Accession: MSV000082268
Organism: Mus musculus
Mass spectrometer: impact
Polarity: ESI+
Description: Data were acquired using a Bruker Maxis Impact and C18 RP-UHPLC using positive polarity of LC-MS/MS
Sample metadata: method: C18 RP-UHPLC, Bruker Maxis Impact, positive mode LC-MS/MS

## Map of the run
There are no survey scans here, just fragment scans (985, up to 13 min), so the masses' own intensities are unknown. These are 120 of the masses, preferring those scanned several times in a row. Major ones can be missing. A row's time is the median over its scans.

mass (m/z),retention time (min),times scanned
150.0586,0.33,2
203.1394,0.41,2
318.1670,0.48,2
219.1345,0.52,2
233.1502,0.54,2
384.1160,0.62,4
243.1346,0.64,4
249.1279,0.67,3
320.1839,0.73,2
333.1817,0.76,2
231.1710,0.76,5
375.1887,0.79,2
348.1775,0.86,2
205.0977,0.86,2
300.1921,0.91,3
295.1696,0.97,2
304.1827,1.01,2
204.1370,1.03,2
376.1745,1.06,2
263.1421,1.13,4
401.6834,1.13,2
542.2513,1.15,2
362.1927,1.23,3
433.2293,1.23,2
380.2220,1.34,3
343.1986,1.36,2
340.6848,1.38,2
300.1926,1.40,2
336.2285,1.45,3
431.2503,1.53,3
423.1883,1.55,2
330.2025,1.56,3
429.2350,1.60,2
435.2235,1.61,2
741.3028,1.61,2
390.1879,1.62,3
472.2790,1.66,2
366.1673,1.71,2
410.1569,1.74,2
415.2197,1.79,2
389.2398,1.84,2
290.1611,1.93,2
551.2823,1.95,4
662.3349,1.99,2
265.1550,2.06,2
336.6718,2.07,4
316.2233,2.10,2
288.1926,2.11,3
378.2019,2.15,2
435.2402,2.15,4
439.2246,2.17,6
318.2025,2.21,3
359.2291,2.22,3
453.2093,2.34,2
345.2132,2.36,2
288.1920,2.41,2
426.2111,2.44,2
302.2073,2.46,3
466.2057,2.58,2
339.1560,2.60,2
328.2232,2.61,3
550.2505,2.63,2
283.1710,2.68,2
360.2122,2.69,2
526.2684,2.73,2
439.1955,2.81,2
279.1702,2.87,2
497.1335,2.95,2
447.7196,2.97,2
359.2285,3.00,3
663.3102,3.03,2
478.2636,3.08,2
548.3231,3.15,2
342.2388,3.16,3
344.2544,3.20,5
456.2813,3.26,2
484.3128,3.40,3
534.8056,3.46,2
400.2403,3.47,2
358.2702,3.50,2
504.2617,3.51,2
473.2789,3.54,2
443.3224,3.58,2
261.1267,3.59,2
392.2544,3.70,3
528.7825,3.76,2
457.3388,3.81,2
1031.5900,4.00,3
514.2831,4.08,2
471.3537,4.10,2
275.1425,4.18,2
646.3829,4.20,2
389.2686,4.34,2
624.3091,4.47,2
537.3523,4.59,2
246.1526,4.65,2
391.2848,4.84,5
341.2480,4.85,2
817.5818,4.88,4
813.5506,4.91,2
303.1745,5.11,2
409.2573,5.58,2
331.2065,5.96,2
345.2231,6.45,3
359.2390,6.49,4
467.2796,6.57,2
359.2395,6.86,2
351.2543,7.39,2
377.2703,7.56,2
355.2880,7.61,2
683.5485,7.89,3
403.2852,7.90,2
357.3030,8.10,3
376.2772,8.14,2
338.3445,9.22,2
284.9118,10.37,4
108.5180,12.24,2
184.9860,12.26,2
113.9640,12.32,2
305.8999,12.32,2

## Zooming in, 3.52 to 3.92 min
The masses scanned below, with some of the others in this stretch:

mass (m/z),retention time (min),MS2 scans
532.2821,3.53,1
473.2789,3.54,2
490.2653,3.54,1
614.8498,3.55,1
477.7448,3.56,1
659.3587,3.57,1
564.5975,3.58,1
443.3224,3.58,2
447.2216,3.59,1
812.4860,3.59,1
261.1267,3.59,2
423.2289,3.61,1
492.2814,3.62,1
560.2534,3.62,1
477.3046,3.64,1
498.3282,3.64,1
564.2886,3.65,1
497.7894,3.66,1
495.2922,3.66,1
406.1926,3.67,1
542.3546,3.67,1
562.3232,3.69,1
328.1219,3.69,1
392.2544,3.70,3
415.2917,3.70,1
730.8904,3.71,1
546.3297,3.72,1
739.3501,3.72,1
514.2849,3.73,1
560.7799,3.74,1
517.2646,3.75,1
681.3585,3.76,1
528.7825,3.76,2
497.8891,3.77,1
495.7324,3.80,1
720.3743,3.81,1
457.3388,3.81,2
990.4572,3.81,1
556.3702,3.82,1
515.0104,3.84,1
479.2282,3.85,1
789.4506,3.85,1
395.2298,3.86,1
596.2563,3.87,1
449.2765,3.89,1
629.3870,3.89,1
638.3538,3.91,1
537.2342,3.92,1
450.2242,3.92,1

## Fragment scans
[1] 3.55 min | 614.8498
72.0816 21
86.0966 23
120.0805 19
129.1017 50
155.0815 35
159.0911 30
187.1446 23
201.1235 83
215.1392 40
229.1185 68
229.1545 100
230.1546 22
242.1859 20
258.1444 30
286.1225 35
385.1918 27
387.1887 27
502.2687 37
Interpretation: Small ions: 86.0966 C5H12N+, 72.0816 C4H10N+.

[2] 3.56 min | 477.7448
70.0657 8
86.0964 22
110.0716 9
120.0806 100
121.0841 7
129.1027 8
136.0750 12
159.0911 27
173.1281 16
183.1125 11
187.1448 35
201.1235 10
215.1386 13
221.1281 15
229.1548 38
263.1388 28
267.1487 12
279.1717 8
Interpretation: Small ions: 86.0964 C5H12N+, 70.0657 C4H8N+.

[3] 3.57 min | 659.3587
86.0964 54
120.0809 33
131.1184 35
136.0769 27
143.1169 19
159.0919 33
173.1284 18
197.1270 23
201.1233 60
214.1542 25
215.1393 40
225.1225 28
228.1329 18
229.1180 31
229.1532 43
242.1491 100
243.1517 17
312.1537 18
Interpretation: Small ions: 86.0964 C5H12N+.

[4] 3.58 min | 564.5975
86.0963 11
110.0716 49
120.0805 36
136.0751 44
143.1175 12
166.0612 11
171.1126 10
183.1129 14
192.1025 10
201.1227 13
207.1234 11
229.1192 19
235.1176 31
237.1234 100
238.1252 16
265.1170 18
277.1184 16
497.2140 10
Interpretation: Small ions: 86.0963 C5H12N+.

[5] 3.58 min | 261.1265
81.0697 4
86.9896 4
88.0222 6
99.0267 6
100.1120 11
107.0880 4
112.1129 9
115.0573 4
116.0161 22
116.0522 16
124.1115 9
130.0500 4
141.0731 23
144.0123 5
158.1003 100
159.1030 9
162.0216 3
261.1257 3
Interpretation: [M+H]+ of C11H20N2O3S; probably 2-[(2-pentyl-1,3-thiazolidine-4-carbonyl)amino]acetic acid, CCCCCC1NC(C(=O)NCC(=O)O)CS1 or a near isomer. Class: Carboxylic acids and derivatives.
Fragment ions:
  81.0697: C6H9+
  86.9896: C3H3OS+
  88.0222: C3H6NS+
  99.0267: C5H7S+
  100.1120: C6H14N+
  112.1129: C7H14N+
  115.0573: C6H11S+
  116.0161: C4H6NOS+
  116.0522: C5H10NS+
  124.1115: C8H14N+
  130.0500: C5H8NO3+
  141.0731: C8H13S+
  144.0123: C5H6NO2S+
  158.1003: C8H16NS+
  261.1257: C11H21N2O3S+ precursor

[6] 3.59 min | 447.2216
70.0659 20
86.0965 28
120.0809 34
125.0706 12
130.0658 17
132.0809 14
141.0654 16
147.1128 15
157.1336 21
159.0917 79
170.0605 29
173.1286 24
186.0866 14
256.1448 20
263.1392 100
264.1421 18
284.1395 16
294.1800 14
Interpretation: Small ions: 86.0965 C5H12N+, 70.0659 C4H8N+.

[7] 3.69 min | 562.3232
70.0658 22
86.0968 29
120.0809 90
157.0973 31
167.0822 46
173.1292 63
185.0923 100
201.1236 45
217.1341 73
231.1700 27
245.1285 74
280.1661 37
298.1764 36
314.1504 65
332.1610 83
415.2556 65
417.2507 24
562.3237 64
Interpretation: Ion C28H44N5O7+, likely [M+H]+ of C28H43N5O7; structure open. Class: Polypeptides.
Chance of each structure for C28H43N5O7 [M+H]+:
  CCC(C)C(NC(=O)C(CO)NC(=O)C1CCCN1C(=O)C(N)Cc1ccccc1)C(=O)NC(C(=O)O)C(C)C (in silico) 0.07
  CC(C)CC(NC(=O)C(CO)NC(=O)C1CCCN1C(=O)C(N)Cc1ccccc1)C(=O)NC(C(=O)O)C(C)C (in silico) 0.05
  something else 0.88
Fragment ions:
  70.0658: C4H8N+
  86.0968: C5H12N+
  157.0973: C7H13N2O2+
  167.0822: C8H11N2O2+
  173.1292: C8H17N2O2+
  185.0923: C8H13N2O3+
  201.1236: C9H17N2O3+
  217.1341: C13H17N2O+
  231.1700: C11H23N2O3+
  245.1285: C14H17N2O2+
  280.1661: C14H22N3O3+
  298.1764: C14H24N3O4+
  314.1504: C17H20N3O3+
  332.1610: C17H22N3O4+
  562.3237: C28H44N5O7+ precursor

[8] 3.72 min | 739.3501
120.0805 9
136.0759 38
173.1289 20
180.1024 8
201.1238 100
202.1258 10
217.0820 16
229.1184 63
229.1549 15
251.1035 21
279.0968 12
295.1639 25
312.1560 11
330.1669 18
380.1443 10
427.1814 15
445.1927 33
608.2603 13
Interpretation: Ion C33H51N6O13+, likely [M+H]+ of C33H50N6O13; structure open.
Fragment ions:
  173.1289: C8H17N2O2+
  180.1024: C10H14NO2+
  201.1238: C9H17N2O3+
  229.1549: C11H21N2O3+
  312.1560: C14H22N3O5+

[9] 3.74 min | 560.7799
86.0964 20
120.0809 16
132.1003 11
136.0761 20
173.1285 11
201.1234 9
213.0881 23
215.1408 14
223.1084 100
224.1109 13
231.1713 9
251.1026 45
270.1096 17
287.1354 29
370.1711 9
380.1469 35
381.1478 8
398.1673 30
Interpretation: Small ions: 86.0964 C5H12N+.

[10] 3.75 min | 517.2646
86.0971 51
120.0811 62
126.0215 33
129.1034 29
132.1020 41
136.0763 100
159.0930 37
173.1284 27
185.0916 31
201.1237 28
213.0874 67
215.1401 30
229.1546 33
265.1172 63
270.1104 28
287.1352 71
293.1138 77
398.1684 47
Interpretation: Best ion formula, uncertain: C21H37N6O9+. The call may need more than this one scan.
Fragment ions:
  86.0971: C5H12N+
  132.1020: C6H14NO2+
  159.0930: C10H11N2+
  173.1284: C8H17N2O2+
  185.0916: C8H13N2O3+
  201.1237: C9H17N2O3+
  215.1401: C10H19N2O3+
  229.1546: C11H21N2O3+
  293.1138: C14H17N2O5+
  398.1684: C16H24N5O7+

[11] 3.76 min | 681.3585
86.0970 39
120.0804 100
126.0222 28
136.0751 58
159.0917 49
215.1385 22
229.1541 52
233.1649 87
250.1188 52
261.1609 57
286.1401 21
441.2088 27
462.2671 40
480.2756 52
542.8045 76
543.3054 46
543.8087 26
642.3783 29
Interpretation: Small ions: 86.0970 C5H12N+.

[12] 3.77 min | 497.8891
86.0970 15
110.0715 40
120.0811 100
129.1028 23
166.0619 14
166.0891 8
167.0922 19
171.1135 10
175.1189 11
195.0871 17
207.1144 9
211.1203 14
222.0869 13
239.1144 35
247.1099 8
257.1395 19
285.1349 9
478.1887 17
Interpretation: Small ions: 86.0970 C5H12N+.

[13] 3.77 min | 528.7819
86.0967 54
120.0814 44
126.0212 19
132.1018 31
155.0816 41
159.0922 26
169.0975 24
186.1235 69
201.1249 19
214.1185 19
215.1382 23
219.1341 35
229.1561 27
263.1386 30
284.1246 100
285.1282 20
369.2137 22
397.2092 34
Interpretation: Small ions: 86.0967 C5H12N+.

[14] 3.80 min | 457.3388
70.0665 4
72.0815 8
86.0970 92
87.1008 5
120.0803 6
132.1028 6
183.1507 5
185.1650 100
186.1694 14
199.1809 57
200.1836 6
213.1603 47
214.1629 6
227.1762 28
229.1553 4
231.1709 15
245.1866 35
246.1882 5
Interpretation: Composition C23H45N4O5+; not identified further.
Fragment ions:
  72.0815: C4H10N+
  86.0970: C5H12N+
  132.1028: C6H14NO2+
  183.1507: C10H19N2O+
  185.1650: C10H21N2O+
  199.1809: C11H23N2O+
  213.1603: C11H21N2O2+
  227.1762: C12H23N2O2+
  229.1553: C11H21N2O3+
  231.1709: C11H23N2O3+
  245.1866: C12H25N2O3+

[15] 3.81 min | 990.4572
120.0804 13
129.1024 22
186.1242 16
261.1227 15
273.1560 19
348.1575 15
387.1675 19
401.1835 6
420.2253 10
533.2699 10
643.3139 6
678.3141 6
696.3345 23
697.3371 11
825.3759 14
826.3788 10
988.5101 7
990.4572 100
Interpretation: Best ion formula, uncertain: C48H64N9O14+.
Fragment ions:
  186.1242: C8H16N3O2+
  990.4572: C48H64N9O14+ precursor

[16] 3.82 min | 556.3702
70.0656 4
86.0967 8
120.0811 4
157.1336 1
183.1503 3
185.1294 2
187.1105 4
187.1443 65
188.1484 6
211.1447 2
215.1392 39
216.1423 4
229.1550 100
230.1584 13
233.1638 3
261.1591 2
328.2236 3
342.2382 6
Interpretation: Ion C27H50N5O7+, likely [M+H]+ of C27H49N5O7; structure open. Class: Polypeptides.
Fragment ions:
  86.0967: C5H12N+
  187.1443: C9H19N2O2+
  215.1392: C10H19N2O3+
  229.1550: C11H21N2O3+

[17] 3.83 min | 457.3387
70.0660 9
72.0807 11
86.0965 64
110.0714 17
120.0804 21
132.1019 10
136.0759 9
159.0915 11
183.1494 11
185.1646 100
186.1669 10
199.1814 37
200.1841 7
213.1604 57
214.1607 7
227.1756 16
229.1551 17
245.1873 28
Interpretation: Ion C23H45N4O5+, likely [M+H]+ of C23H44N4O5; structure open.
Fragment ions:
  70.0660: C4H8N+
  72.0807: C4H10N+
  86.0965: C5H12N+
  110.0714: C5H8N3+
  132.1019: C6H14NO2+
  159.0915: C10H11N2+
  183.1494: C10H19N2O+
  185.1646: C10H21N2O+
  199.1814: C11H23N2O+
  213.1604: C11H21N2O2+
  214.1607: C15H20N+
  227.1756: C12H23N2O2+
  229.1551: C11H21N2O3+
  245.1873: C12H25N2O3+

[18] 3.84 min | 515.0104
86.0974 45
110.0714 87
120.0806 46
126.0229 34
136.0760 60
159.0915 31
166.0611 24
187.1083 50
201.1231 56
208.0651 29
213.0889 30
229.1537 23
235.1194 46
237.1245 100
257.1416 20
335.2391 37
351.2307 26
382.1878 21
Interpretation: Small ions: 86.0974 C5H12N+.

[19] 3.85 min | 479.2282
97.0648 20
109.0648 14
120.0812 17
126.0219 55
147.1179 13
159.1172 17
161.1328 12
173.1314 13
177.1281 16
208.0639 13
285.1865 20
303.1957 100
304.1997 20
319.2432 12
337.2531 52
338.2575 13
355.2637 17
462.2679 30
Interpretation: Losses from the precursor: C6H8O6 to 303.1957.

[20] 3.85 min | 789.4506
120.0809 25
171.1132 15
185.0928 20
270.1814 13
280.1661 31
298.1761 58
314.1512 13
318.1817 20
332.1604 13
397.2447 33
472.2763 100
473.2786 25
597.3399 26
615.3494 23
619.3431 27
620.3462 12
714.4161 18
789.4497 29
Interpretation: Ion C38H61N8O10+, likely [M+H]+ of C38H60N8O10; structure open. Class: Polypeptides.
Fragment ions:
  171.1132: C8H15N2O2+
  185.0928: C8H13N2O3+
  270.1814: C13H24N3O3+
  280.1661: C14H22N3O3+
  318.1817: C17H24N3O3+
  714.4161: C36H56N7O8+ (loss of C2H5NO2)
  789.4497: C38H61N8O10+ precursor

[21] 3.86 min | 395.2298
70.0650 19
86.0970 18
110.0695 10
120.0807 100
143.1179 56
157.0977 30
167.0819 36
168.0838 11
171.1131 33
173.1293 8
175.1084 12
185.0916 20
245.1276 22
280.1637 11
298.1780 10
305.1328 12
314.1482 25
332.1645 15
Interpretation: Small ions: 86.0970 C5H12N+, 70.0650 C4H8N+. Tentative formulas, best first: C19H31N4O5+, score 0.09.

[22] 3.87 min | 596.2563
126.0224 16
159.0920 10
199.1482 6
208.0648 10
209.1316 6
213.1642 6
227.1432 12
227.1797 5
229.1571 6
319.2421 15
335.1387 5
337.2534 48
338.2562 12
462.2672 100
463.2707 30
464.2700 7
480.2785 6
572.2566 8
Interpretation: Tentatively 3-Sulfocholyltaurine, CC(CCC(=O)NCCS(=O)(=O)O)C1CCC2C3C(O)CC4CC(OS(=O)(=O)O)CCC4(C)C3CC(O)C12C or a related isomer (C26H45NO10S2, [M+H]+).
Chance of each structure for C26H45NO10S2 [M+H]+:
  3-Sulfocholyltaurine, CC(CCC(=O)NCCS(=O)(=O)O)C1CCC2C3C(O)CC4CC(OS(=O)(=O)O)CCC4(C)C3CC(O)C12C 0.40
  CC(CCC(=O)NCCS(=O)(=O)O)C1CCC2C3C(OS(=O)(=O)O)CC4CC(O)CCC4(C)C3CC(O)C12C 0.13
  CC(CCC(=O)NCCS(=O)(=O)O)C1CCC2C3C(OS(=O)(=O)O)C(O)C4CC(O)CCC4(C)C3CCC12C 0.06
  something else 0.41
Fragment ions:
  126.0224: C2H8NO3S+
  199.1482: C15H19+
  208.0648: C7H14NO4S+
  209.1316: C16H17+
  213.1642: C16H21+
  227.1432: C16H19O+
  227.1797: C17H23+
  229.1571: C16H21O+

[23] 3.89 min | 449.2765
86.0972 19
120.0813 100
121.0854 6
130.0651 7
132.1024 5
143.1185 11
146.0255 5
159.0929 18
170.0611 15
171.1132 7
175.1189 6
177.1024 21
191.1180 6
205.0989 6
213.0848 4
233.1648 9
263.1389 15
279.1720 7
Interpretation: Ion C23H37N4O5+, likely [M+H]+ of C23H36N4O5; structure open.
Fragment ions:
  86.0972: C5H12N+
  130.0651: C9H8N+
  132.1024: C6H14NO2+
  143.1185: C7H15N2O+
  159.0929: C10H11N2+
  170.0611: C11H8NO+
  171.1132: C8H15N2O2+
  175.1189: C6H15N4O2+
  177.1024: C10H13N2O+
  191.1180: C11H15N2O+
  205.0989: C11H13N2O2+
  213.0848: C9H13N2O4+
  233.1648: C14H21N2O+
  263.1389: C14H19N2O3+

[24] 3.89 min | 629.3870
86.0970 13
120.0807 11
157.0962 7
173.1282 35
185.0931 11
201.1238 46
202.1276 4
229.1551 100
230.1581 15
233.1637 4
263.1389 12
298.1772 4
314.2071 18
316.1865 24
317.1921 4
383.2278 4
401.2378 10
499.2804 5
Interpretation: Ion C29H53N6O9+, likely [M+H]+ of C29H52N6O9; structure open.
Fragment ions:
  86.0970: C5H12N+
  173.1282: C8H17N2O2+
  185.0931: C8H13N2O3+
  201.1238: C9H17N2O3+
  229.1551: C11H21N2O3+
  263.1389: C14H19N2O3+

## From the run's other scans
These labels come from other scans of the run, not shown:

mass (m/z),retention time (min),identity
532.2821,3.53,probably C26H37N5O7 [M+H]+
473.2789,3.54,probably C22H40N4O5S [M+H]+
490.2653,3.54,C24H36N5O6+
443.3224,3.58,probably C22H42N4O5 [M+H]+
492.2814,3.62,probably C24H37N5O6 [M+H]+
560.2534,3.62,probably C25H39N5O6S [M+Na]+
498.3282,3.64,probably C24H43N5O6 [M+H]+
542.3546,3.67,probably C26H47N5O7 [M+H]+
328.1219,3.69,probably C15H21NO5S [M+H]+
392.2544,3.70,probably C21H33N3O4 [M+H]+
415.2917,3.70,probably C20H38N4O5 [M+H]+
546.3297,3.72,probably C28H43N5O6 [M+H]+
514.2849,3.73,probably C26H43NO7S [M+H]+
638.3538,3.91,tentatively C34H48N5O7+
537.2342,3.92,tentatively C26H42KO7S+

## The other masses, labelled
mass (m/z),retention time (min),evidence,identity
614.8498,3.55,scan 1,unknown
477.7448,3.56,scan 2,unknown
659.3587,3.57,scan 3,unknown
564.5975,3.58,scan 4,unknown
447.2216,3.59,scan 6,unknown
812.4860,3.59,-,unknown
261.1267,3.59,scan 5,"likely 2-[(2-pentyl-1,3-thiazolidine-4-carbonyl)amino]acetic acid or an isomer, C11H20N2O3S [M+H]+"
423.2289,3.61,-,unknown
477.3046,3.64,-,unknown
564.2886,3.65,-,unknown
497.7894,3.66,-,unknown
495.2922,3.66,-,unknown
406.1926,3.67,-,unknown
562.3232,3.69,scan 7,probably C28H43N5O7 [M+H]+
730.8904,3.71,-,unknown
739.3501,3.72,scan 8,probably C33H50N6O13 [M+H]+
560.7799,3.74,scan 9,unknown
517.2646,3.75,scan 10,tentatively C21H37N6O9+
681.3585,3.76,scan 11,unknown
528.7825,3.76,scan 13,unknown
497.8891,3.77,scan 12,unknown
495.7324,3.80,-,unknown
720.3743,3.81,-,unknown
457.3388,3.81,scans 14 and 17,probably C23H44N4O5 [M+H]+
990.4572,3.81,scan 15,tentatively C48H64N9O14+
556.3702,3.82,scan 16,probably C27H49N5O7 [M+H]+
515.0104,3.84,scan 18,unknown
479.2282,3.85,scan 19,unknown
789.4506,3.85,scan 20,probably C38H60N8O10 [M+H]+
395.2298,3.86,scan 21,unknown
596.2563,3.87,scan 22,"tentatively 3-Sulfocholyltaurine or an isomer, C26H45NO10S2 [M+H]+"
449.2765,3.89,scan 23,probably C23H36N4O5 [M+H]+
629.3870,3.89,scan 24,probably C29H52N6O9 [M+H]+
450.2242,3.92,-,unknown